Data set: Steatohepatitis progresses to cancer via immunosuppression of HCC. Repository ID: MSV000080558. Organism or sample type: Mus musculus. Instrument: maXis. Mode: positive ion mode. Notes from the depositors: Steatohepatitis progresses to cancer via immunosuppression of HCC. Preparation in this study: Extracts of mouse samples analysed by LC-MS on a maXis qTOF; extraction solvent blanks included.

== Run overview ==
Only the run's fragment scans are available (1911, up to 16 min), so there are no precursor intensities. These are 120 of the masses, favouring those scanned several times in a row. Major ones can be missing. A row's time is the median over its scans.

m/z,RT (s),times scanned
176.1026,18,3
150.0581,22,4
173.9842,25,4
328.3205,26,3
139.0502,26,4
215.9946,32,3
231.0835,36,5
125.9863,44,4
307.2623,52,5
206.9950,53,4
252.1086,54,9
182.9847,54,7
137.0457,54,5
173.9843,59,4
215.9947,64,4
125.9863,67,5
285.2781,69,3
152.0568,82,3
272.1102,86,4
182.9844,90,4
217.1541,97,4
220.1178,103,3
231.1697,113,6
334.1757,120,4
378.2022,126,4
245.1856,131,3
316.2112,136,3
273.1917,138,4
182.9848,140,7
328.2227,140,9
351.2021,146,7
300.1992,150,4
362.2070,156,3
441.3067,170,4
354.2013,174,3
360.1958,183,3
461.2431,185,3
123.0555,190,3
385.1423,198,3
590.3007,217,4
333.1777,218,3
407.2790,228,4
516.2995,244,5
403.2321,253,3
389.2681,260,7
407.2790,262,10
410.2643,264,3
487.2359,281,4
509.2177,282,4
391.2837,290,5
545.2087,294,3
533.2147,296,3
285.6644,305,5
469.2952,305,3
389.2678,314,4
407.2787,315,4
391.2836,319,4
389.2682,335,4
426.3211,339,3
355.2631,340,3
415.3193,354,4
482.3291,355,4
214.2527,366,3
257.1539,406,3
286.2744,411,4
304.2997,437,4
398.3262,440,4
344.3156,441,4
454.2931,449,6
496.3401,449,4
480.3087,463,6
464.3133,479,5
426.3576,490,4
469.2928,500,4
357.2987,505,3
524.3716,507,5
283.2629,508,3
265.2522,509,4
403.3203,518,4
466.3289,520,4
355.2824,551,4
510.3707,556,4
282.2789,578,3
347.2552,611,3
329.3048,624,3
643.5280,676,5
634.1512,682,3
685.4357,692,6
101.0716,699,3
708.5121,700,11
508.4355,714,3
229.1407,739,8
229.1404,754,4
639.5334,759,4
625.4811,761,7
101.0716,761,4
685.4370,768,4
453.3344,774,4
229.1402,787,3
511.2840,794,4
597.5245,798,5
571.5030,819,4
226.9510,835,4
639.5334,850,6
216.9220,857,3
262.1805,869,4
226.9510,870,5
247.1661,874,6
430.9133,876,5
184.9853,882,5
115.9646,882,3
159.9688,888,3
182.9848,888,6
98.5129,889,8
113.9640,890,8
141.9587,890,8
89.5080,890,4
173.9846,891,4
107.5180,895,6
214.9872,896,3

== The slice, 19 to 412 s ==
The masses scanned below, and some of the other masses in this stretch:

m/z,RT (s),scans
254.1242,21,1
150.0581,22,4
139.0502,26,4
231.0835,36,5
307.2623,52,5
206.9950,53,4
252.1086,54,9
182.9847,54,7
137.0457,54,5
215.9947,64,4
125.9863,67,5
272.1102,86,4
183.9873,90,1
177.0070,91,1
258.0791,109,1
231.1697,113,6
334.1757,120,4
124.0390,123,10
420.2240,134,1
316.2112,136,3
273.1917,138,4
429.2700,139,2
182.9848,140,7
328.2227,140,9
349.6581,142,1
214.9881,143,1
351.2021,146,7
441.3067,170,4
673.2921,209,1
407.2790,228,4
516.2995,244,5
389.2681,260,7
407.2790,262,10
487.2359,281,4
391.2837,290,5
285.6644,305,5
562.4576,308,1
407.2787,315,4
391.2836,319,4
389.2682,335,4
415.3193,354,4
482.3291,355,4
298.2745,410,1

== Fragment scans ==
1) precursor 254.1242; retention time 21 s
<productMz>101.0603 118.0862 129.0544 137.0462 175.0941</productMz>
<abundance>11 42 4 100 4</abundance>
Best ion formula, uncertain: C10H16N5O3+. (p = 0.71).
Assigned peaks:
- 137.0462 C5H5N4O+ (C5H11NO2 lost)
- 129.0544 C6H9O3+ (C4H7N5 lost)
- 118.0862 C5H12NO2+ (C5H4N4O lost)
- 101.0603 C5H9O2+ (C5H7N5O lost)

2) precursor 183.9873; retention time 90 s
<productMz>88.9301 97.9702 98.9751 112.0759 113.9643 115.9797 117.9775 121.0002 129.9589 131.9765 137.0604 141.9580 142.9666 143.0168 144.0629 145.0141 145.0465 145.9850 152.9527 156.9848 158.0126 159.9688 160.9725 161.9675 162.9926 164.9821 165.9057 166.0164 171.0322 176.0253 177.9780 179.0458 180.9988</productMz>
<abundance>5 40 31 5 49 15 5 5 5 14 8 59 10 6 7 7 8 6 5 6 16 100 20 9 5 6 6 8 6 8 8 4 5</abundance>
Likely inorganic or metal-containing ion. (p = 0.80)

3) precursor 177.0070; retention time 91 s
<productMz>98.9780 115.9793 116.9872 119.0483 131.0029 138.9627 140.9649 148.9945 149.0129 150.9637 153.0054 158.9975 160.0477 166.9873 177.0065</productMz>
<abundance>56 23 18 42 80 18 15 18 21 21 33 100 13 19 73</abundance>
Precursor loses H2O to 158.9975, CO to 149.0129.

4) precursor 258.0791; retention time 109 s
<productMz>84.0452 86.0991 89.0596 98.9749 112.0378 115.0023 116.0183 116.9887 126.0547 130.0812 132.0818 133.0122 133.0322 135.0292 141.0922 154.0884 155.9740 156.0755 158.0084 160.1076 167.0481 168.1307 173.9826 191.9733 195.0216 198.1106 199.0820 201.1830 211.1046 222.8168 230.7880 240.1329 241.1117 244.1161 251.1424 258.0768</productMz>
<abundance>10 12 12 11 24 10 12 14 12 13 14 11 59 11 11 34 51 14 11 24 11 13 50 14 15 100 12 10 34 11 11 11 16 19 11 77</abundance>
Fragments with one fitting formula: 126.0547 C6H8NO2+, 115.0023 C4H3O4+, 89.0596 C4H9O2+.

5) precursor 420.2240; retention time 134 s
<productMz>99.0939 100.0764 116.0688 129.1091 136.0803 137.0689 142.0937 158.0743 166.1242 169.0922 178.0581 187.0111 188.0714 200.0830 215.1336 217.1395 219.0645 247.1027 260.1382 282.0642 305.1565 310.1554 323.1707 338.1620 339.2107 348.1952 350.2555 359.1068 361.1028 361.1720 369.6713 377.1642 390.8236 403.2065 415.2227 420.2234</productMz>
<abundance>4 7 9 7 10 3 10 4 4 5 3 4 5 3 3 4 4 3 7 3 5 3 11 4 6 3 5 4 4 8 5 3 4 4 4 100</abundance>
Composition C20H30N5O5+; not identified further. This scan alone may not settle the call.

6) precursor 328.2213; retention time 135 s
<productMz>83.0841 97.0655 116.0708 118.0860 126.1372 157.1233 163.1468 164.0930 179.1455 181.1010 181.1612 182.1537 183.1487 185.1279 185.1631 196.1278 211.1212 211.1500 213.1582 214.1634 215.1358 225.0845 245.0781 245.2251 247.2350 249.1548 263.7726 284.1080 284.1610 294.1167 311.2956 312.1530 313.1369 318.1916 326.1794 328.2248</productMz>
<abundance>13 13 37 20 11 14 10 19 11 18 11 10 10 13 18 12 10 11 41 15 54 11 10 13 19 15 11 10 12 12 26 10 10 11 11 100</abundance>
Fragments with one fitting formula: 164.0930 C7H10N5+, 118.0860 C5H12NO2+, 116.0708 C5H10NO2+.

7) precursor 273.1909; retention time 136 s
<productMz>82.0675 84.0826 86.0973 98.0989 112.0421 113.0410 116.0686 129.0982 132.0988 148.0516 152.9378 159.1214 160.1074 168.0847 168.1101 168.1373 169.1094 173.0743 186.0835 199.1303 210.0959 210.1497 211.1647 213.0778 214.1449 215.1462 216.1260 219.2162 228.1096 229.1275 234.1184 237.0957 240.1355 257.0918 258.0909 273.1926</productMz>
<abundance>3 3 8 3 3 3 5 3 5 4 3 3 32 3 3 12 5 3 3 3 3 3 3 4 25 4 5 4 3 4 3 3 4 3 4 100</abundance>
Best ion formula, uncertain: C12H25N4O3+. This scan alone may not settle the call.

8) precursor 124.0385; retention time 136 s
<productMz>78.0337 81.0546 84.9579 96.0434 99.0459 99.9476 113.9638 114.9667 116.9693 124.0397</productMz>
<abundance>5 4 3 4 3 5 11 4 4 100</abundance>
Best ion formula, uncertain: C6H6NO2+.

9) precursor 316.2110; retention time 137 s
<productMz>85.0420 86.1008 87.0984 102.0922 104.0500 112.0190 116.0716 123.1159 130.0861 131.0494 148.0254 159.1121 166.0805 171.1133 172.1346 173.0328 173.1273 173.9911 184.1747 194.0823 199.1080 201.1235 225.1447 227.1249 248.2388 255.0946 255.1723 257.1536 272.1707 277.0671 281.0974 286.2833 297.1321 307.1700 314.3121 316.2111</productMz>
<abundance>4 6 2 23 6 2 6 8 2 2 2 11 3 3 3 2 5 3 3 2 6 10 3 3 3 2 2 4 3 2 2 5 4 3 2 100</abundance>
Composition C16H30NO5+; not identified further. This scan alone may not settle the call.

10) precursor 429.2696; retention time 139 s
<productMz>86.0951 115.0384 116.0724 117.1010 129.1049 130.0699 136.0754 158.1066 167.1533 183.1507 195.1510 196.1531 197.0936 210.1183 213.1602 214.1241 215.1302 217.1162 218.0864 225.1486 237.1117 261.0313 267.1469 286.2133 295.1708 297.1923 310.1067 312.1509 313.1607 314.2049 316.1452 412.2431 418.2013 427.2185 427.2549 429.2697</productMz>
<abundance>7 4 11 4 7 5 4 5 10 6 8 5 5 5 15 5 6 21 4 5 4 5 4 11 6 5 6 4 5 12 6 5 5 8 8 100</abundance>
Best ion formula, uncertain: C20H37N4O6+. This scan alone may not settle the call.

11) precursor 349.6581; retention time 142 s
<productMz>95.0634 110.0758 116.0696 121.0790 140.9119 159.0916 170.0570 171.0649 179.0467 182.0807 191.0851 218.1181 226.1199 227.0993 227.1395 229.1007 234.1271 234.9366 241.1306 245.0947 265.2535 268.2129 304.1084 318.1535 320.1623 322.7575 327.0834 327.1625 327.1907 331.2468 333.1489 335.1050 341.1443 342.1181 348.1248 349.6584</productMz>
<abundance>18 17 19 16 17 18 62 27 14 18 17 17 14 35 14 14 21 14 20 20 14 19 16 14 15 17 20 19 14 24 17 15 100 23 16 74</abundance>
Not annotated.

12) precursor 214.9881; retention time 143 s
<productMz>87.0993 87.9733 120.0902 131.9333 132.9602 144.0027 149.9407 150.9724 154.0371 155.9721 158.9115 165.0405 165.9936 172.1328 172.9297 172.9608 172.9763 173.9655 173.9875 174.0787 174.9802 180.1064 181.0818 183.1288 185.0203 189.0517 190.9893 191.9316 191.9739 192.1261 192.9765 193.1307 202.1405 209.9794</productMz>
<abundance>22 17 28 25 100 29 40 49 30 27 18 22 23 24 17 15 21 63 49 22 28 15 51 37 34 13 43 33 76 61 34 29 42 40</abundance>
Likely inorganic or metal-containing ion. This scan alone may not settle the call. (p = 0.71)

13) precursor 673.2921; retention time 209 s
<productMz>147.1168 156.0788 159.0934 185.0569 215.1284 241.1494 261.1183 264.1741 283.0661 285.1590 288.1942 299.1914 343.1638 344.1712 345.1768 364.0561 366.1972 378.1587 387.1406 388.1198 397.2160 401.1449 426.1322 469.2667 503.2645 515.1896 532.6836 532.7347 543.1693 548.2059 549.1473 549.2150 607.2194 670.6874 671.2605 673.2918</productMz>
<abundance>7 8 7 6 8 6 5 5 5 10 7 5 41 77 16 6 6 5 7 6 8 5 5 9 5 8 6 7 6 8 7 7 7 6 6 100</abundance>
Fragments with one fitting formula: 147.1168 C11H15+. Candidate ion formulas, none certain: C29H45N4O14+ 0.12.

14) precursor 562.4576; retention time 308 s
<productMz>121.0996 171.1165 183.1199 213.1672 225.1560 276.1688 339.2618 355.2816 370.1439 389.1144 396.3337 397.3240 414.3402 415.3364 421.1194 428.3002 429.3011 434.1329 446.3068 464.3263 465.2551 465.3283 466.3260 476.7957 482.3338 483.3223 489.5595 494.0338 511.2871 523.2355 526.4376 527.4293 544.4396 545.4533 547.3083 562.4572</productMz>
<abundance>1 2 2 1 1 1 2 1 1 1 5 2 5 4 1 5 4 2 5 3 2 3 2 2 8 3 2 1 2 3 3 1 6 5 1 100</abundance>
Precursor loses 2 H2O to 526.4376. Fragments with one fitting formula: 171.1165 C13H15+.

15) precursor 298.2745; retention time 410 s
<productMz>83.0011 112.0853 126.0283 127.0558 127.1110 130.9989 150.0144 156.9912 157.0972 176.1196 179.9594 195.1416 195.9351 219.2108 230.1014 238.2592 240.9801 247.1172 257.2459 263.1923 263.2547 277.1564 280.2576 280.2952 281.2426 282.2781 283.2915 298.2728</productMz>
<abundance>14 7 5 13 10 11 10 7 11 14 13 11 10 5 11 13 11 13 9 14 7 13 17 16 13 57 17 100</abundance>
Best ion formula, uncertain: C18H36NO2+. Some main peaks are unassigned, so the spectrum may be mixed.

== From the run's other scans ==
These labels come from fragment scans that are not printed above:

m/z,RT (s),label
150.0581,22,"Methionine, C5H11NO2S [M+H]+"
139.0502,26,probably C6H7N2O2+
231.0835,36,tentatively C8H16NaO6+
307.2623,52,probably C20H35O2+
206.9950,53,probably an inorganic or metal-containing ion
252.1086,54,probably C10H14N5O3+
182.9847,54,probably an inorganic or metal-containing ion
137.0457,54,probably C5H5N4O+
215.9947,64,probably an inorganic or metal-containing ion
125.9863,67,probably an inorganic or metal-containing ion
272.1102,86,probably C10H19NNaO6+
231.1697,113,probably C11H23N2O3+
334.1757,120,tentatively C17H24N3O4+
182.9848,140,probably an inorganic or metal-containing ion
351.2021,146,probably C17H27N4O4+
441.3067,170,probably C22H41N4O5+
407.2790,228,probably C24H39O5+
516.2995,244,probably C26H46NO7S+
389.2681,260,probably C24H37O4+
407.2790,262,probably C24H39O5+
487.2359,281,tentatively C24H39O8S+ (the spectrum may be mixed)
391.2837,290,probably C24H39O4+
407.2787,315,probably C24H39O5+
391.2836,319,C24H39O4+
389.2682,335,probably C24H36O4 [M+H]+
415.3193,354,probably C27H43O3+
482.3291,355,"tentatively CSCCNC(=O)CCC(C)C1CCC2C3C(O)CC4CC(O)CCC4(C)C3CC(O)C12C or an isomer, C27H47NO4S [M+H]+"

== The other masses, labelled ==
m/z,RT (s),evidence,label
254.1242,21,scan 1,tentatively C10H16N5O3+
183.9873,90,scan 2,probably an inorganic or metal-containing ion
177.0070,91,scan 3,no label
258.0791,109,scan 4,no label
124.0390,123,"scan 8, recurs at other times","tentatively C6H6NO2+ (perhaps background, or a peak's tail)"
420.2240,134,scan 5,probably C20H30N5O5+
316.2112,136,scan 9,probably C16H30NO5+
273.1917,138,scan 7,tentatively C12H25N4O3+
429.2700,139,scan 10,tentatively C20H37N4O6+
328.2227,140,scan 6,no label
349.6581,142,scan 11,no label
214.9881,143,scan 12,probably an inorganic or metal-containing ion
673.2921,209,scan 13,no label
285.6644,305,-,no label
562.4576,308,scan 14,no label
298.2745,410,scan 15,tentatively C18H36NO2+ (the spectrum may be mixed)